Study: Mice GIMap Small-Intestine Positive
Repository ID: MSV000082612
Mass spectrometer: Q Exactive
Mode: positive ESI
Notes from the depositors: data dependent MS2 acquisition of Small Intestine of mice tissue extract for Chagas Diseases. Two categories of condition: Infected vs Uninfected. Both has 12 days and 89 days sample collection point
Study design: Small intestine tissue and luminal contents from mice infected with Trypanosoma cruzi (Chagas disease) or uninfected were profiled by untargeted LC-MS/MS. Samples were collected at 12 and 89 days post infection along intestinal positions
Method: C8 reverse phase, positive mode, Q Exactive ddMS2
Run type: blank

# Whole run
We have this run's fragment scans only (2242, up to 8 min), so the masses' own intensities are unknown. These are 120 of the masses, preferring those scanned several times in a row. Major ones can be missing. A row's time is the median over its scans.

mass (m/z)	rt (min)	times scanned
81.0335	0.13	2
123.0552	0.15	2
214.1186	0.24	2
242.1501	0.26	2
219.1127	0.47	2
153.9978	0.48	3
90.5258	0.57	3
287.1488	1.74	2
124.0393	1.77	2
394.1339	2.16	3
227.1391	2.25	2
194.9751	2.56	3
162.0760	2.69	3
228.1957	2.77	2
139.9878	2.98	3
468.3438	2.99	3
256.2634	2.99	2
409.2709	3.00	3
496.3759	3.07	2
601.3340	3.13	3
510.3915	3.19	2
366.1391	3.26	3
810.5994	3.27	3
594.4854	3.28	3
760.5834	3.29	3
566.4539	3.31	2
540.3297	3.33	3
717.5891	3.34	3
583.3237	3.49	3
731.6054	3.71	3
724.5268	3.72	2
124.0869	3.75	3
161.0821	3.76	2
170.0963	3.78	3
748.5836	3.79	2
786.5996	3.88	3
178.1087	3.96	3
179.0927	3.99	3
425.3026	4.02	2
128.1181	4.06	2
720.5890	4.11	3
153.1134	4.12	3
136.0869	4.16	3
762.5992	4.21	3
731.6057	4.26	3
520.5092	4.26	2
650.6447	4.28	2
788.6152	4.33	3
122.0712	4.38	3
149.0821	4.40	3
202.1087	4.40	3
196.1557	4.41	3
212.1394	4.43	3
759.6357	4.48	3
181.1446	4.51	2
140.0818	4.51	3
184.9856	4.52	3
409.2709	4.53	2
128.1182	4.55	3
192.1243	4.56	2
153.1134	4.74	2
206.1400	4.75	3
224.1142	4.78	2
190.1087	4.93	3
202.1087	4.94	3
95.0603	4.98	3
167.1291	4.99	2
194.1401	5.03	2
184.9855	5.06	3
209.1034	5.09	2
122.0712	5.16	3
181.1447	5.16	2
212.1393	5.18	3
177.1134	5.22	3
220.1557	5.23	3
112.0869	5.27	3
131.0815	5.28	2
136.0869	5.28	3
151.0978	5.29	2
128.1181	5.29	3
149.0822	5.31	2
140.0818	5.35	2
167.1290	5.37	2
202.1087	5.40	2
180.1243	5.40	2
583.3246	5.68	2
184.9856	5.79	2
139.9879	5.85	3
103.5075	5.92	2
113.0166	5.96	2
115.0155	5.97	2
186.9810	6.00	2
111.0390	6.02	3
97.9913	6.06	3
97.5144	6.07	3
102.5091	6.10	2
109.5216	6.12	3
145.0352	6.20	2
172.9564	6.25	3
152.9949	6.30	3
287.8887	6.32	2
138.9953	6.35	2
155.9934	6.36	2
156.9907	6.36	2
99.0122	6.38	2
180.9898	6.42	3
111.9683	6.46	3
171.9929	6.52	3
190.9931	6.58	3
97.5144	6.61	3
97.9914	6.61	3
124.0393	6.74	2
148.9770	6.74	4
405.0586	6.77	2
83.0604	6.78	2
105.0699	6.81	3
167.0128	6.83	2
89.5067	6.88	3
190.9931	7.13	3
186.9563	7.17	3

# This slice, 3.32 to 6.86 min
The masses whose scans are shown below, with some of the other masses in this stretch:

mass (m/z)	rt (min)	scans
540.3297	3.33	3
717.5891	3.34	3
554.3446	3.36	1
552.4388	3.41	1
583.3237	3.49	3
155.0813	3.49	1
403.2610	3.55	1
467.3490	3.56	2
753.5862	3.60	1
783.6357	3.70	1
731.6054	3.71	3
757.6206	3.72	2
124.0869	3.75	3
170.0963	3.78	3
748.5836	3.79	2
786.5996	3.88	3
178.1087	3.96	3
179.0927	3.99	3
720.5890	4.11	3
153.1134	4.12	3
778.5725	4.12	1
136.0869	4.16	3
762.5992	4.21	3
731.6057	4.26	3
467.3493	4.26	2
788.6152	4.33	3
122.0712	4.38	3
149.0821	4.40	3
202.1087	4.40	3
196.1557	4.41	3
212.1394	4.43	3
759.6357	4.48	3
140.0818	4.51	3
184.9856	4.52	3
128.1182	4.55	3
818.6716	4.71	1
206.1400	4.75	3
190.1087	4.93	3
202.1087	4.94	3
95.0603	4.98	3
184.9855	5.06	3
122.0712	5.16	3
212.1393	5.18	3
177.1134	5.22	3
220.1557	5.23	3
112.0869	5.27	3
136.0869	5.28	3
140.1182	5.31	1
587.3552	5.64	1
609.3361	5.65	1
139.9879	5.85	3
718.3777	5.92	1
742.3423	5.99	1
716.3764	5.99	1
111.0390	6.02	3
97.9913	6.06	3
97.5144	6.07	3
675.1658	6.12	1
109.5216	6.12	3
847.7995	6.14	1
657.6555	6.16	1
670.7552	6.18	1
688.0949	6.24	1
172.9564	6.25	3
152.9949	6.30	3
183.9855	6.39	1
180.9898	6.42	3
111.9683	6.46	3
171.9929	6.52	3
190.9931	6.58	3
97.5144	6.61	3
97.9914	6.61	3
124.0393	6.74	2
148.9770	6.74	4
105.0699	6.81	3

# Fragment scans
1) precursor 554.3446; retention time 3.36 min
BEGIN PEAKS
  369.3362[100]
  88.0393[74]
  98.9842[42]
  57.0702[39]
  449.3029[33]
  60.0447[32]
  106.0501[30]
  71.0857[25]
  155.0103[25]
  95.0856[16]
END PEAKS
[M+H]+ of LPS 20:0, C26H52NO9P. Estimated probability 0.94.
Annotated peaks:
- 57.0702: C4H9+
- 60.0447: C2H6NO+
- 71.0857: C5H11+
- 88.0393: C3H6NO2+
- 95.0856: C7H11+
- 98.9842: H4O4P+
- 106.0501: C3H8NO3+
- 155.0103: C3H8O5P+
- 369.3362: C23H45O3+
- 449.3029: C23H46O6P+

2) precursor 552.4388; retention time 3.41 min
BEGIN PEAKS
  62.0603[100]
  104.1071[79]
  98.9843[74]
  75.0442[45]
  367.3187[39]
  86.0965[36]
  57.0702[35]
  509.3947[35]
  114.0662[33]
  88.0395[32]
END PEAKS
The ion is C29H63NO6P+. Estimated probability 0.98. Class: Glycerophospholipids.
Annotated peaks:
- 57.0702: C4H9+
- 62.0603: C2H8NO+
- 75.0442: C3H7O2+
- 86.0965: C5H12N+
- 88.0395: C3H6NO2+
- 98.9843: H4O4P+
- 104.1071: C5H14NO+
- 509.3947: C27H58O6P+ loss of C2H5N

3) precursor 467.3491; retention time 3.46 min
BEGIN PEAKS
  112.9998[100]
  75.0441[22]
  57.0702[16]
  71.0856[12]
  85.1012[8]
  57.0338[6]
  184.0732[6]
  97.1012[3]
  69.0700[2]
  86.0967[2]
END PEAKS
The ion is C24H52O6P+. Estimated probability 0.93. Class: Glycerophospholipids.
Annotated peaks:
- 57.0338: C3H5O+
- 57.0702: C4H9+
- 71.0856: C5H11+
- 75.0441: C3H7O2+
- 85.1012: C6H13+
- 112.9998: CH6O4P+

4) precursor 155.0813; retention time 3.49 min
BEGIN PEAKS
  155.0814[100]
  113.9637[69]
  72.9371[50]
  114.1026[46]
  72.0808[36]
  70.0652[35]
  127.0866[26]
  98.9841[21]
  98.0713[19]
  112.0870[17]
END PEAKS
The ion is C7H11N2O2+.

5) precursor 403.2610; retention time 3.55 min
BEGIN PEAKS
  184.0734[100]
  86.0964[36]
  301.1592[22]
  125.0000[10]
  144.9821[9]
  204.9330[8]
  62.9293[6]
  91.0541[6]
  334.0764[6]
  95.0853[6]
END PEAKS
Low-mass fragments fit 95.0853 C7H11+, 91.0541 C7H7+, 86.0964 C5H12N+. No confident formula. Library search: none.

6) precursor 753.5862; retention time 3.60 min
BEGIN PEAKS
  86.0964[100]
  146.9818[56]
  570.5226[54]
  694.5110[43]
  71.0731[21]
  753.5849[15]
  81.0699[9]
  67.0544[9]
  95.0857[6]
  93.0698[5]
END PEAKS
A weak lead: SM 36:1;O2, C41H83N2O6P, [M+Na]+. Estimated probability 0.53.
Annotated peaks:
- 67.0544: C5H7+
- 81.0699: C6H9+
- 86.0964: C5H12N+
- 93.0698: C7H9+
- 95.0857: C7H11+
- 146.9818: C2H5NaO4P+
- 753.5849: C41H83N2NaO6P+ (precursor)

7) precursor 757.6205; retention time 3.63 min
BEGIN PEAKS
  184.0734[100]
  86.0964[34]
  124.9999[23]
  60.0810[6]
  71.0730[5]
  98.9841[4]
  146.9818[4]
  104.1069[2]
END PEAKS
[M+H]+ of SM 38:2;O2, C43H85N2O6P. Estimated probability 0.98.
Annotated peaks:
- 60.0810: C3H10N+
- 86.0964: C5H12N+
- 98.9841: H4O4P+
- 124.9999: C2H6O4P+
- 184.0734: C5H15NO4P+

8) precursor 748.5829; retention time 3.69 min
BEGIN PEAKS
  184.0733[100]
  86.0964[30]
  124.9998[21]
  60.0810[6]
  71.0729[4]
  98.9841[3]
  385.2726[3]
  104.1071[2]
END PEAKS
[M+H]+ of PC 33:0, C41H82NO8P (rule-based lipid annotation).
Annotated peaks:
- 60.0810: C3H10N+
- 86.0964: C5H12N+
- 124.9998: C2H6O4P+
- 184.0733: C5H15NO4P+

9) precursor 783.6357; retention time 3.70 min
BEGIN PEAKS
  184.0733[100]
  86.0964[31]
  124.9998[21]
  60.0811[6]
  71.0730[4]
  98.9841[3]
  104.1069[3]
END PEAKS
Level 3: SM 40:3;O2 | C45H87N2O6P | [M+H]+.
Annotated peaks:
- 60.0811: C3H10N+
- 86.0964: C5H12N+
- 124.9998: C2H6O4P+
- 184.0733: C5H15NO4P+

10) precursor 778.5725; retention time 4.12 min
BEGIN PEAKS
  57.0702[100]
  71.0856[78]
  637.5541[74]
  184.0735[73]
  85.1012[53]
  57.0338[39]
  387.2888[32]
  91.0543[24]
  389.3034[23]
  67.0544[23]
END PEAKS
Ion formula probably C45H81NO7P+. Estimated probability 0.80.
Annotated peaks:
- 57.0338: C3H5O+
- 57.0702: C4H9+
- 67.0544: C5H7+
- 71.0856: C5H11+
- 85.1012: C6H13+
- 91.0543: C7H7+
- 184.0735: C5H15NO4P+
- 387.2888: C25H39O3+

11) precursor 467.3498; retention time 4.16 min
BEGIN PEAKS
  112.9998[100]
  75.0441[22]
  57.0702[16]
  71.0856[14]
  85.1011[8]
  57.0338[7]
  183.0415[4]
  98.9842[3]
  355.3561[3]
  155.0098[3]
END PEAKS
The ion is C24H52O6P+. Estimated probability 0.93. Class: Glycerophospholipids.
Annotated peaks:
- 57.0338: C3H5O+
- 57.0702: C4H9+
- 71.0856: C5H11+
- 75.0441: C3H7O2+
- 85.1011: C6H13+
- 112.9998: CH6O4P+

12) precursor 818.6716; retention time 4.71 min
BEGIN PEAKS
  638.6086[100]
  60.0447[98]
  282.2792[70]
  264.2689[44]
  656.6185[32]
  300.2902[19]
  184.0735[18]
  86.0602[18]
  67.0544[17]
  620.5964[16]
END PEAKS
C46H92NO10+; most likely C46H91NO10 as [M+H]+. No structure assigned. Estimated probability 0.98. Class: Sphingolipids.
Annotated peaks:
- 60.0447: C2H6NO+
- 67.0544: C5H7+
- 86.0602: C4H8NO+
- 264.2689: C18H34N+
- 282.2792: C18H36NO+
- 300.2902: C18H38NO2+
- 620.5964: C40H78NO3+
- 638.6086: C40H80NO4+
- 656.6185: C40H82NO5+

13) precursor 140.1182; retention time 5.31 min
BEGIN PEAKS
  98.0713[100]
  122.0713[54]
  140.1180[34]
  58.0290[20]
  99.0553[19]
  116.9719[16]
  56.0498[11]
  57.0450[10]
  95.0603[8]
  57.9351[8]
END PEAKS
The ion is C7H14N3+. Estimated probability 1.00.
Annotated peaks:
- 56.0498: C3H6N+ loss of C4H8N2
- 57.0450: C2H5N2+ loss of C5H9N
- 95.0603: C5H7N2+ loss of C2H7N
- 98.0713: C4H8N3+ loss of C3H6
- 140.1180: C7H14N3+ (precursor)

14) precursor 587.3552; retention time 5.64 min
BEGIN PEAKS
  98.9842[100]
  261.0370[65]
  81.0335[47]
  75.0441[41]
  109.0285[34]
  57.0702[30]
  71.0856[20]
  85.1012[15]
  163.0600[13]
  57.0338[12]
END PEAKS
C27H56O11P+; most likely C27H55O11P as [M+H]+. No structure assigned. Estimated probability 0.98. Class: Glycerophospholipids.
Annotated peaks:
- 57.0338: C3H5O+
- 57.0702: C4H9+
- 71.0856: C5H11+
- 75.0441: C3H7O2+
- 81.0335: C5H5O+
- 85.1012: C6H13+
- 98.9842: H4O4P+
- 109.0285: C6H5O2+
- 163.0600: C6H11O5+
- 261.0370: C6H14O9P+

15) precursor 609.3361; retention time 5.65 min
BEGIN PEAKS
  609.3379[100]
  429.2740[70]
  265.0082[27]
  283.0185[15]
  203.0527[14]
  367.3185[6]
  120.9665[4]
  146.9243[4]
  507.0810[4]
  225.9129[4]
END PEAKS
Appears at about the same time as scan 14, and the two masses fit one molecule, C27H55O11P, as [M+H]+ there and [M+Na]+ here. A weak lead: LPI O-18:0, C27H55O11P, [M+Na]+. This ion alone may not settle the call. Estimated probability 0.76.
Annotated peaks:
- 203.0527: C6H12NaO6+
- 265.0082: C6H11NaO8P+
- 283.0185: C6H13NaO9P+
- 367.3185: C21H44NaO3+
- 429.2740: C21H43NaO5P+
- 609.3379: C27H55NaO11P+ (precursor)

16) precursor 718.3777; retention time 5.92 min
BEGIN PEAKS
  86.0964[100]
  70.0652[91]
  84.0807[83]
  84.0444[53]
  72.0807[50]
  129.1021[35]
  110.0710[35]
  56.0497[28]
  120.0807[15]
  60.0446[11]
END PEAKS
Low-mass fragments fit 129.1021 C6H13N2O+, 120.0807 C8H10N+, 110.0710 C5H8N3+, 86.0964 C5H12N+, 84.0807 C5H10N+, 84.0444 C4H6NO+, 72.0807 C4H10N+, 70.0652 C4H8N+, 60.0446 C2H6NO+, 56.0497 C3H6N+. No confident formula. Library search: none.

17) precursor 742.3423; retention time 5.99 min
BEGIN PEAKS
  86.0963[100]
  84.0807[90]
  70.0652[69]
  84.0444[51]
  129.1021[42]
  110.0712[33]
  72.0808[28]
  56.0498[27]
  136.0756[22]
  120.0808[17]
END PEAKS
Low-mass fragments fit 136.0756 C8H10NO+, 129.1021 C6H13N2O+, 120.0808 C8H10N+, 110.0712 C5H8N3+, 86.0963 C5H12N+, 84.0807 C5H10N+, 84.0444 C4H6NO+, 72.0808 C4H10N+, 70.0652 C4H8N+, 56.0498 C3H6N+. No confident formula. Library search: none.

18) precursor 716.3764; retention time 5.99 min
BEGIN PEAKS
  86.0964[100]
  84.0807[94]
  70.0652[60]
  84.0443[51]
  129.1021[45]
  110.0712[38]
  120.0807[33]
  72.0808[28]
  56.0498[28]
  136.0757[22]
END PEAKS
Low-mass fragments fit 136.0757 C8H10NO+, 129.1021 C6H13N2O+, 120.0807 C8H10N+, 110.0712 C5H8N3+, 86.0964 C5H12N+, 84.0807 C5H10N+, 84.0443 C4H6NO+, 72.0808 C4H10N+, 70.0652 C4H8N+, 56.0498 C3H6N+. No confident formula. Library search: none.

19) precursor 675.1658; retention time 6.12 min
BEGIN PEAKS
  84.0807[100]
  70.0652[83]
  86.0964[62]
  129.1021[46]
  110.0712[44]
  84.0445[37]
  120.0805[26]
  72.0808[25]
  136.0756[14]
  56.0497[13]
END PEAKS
Low-mass fragments fit 136.0756 C8H10NO+, 129.1021 C6H13N2O+, 120.0805 C8H10N+, 110.0712 C5H8N3+, 86.0964 C5H12N+, 84.0807 C5H10N+, 84.0445 C4H6NO+, 72.0808 C4H10N+, 70.0652 C4H8N+, 56.0497 C3H6N+. No confident formula. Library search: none.

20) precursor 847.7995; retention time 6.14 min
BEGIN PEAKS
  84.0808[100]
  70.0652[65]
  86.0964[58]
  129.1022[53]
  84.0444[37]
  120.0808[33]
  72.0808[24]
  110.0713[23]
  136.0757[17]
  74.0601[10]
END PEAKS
Low-mass fragments fit 136.0757 C8H10NO+, 129.1022 C6H13N2O+, 120.0808 C8H10N+, 110.0713 C5H8N3+, 86.0964 C5H12N+, 84.0808 C5H10N+, 84.0444 C4H6NO+, 74.0601 C3H8NO+, 72.0808 C4H10N+, 70.0652 C4H8N+. No confident formula. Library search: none.

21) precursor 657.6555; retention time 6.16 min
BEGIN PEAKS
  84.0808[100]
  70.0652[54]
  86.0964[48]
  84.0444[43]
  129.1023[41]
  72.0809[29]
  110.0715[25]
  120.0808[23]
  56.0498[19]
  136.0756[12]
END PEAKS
Low-mass fragments fit 136.0756 C8H10NO+, 129.1023 C6H13N2O+, 120.0808 C8H10N+, 110.0715 C5H8N3+, 86.0964 C5H12N+, 84.0808 C5H10N+, 84.0444 C4H6NO+, 72.0809 C4H10N+, 70.0652 C4H8N+, 56.0498 C3H6N+. No confident formula. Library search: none.

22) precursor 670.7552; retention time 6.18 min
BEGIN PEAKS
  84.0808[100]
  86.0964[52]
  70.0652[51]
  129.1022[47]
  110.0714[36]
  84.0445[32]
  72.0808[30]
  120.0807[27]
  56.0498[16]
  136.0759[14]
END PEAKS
Low-mass fragments fit 136.0759 C8H10NO+, 129.1022 C6H13N2O+, 120.0807 C8H10N+, 110.0714 C5H8N3+, 86.0964 C5H12N+, 84.0808 C5H10N+, 84.0445 C4H6NO+, 72.0808 C4H10N+, 70.0652 C4H8N+, 56.0498 C3H6N+. No confident formula. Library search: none.

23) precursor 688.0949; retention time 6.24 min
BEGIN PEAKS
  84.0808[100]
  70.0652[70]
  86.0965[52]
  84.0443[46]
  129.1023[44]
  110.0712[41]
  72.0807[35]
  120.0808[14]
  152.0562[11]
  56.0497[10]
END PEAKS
Low-mass fragments fit 129.1023 C6H13N2O+, 120.0808 C8H10N+, 110.0712 C5H8N3+, 86.0965 C5H12N+, 84.0808 C5H10N+, 84.0443 C4H6NO+, 72.0807 C4H10N+, 70.0652 C4H8N+, 56.0497 C3H6N+. No confident formula. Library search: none.

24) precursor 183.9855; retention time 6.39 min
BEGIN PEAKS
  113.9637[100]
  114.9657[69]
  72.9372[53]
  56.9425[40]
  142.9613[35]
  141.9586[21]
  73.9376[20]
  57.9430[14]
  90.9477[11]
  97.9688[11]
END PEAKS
Likely inorganic or metal-containing ion. Estimated probability 0.80.

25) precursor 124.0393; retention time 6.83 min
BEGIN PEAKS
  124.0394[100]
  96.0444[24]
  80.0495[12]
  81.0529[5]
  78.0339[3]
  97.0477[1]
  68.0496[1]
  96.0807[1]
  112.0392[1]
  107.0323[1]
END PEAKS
The ion is C6H6NO2+. Estimated probability 1.00.
Annotated peaks:
- 78.0339: C5H4N+ loss of CH2O2
- 80.0495: C5H6N+ loss of CO2
- 96.0444: C5H6NO+ loss of CO
- 124.0394: C6H6NO2+ (precursor)

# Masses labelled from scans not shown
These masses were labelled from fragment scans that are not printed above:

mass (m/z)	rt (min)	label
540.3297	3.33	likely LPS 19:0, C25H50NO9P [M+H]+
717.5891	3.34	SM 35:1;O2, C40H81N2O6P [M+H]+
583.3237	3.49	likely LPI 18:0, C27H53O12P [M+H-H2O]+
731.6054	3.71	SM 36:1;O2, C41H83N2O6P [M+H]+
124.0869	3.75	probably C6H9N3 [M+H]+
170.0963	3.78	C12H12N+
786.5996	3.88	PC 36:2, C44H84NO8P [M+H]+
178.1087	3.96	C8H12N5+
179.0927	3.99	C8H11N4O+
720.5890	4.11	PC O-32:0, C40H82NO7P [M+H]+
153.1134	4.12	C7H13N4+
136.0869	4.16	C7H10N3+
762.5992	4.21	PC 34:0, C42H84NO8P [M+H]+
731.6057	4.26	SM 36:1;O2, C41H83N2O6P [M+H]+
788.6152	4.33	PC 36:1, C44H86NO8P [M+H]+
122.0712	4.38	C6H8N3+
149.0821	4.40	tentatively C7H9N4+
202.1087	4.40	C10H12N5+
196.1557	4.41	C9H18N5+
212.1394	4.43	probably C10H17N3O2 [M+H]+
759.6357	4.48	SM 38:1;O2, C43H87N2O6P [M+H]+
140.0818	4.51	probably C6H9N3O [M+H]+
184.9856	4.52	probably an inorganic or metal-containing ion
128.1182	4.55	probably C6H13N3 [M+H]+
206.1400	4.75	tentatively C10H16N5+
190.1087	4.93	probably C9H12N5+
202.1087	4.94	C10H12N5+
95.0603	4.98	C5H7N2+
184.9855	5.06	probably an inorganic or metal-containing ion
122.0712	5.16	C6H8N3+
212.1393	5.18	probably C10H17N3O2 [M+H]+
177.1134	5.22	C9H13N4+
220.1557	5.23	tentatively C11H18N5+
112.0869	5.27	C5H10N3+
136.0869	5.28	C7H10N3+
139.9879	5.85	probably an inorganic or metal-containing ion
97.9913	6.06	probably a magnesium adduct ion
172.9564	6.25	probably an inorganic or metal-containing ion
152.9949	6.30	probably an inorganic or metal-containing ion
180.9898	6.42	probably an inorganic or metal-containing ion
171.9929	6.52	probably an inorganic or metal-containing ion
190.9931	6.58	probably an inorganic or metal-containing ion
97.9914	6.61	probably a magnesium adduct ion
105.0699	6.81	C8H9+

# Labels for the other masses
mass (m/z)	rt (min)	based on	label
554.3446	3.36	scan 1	LPS 20:0, C26H52NO9P [M+H]+
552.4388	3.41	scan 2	C29H63NO6P+
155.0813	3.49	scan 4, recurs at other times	probably C7H11N2O2+ (perhaps background, or a peak's tail)
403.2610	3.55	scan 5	unlabelled
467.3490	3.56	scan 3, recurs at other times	C24H52O6P+ (perhaps background, or a peak's tail)
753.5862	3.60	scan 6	tentatively SM 36:1;O2, C41H83N2O6P [M+Na]+
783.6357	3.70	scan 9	SM 40:3;O2, C45H87N2O6P [M+H]+
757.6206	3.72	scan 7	SM 38:2;O2, C43H85N2O6P [M+H]+
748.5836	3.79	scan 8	PC 33:0, C41H82NO8P [M+H]+
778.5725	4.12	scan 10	tentatively C45H81NO7P+
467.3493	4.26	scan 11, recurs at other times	C24H52O6P+ (perhaps background, or a peak's tail)
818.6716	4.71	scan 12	probably C46H91NO10 [M+H]+
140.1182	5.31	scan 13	C7H14N3+
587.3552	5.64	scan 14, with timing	probably [M+H]+ of the molecule that gives 609.3361 (tentatively LPI O-18:0)
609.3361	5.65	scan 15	tentatively LPI O-18:0, C27H55O11P [M+Na]+
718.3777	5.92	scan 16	unlabelled
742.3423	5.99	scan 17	unlabelled
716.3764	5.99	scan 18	unlabelled
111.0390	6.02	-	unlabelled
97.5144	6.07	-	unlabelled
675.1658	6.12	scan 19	unlabelled
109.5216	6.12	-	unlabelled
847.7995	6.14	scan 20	unlabelled
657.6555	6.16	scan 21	unlabelled
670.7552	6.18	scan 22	unlabelled
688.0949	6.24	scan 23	unlabelled
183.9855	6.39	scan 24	probably an inorganic or metal-containing ion
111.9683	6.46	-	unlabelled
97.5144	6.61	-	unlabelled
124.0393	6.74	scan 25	C6H6NO2+
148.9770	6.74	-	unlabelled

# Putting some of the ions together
- At 5.65 min, 2 masses probably come from one molecule, tentatively LPI O-18:0 (C27H55O11P): 609.3361 [M+Na]+ and 587.3552 [M+H]+.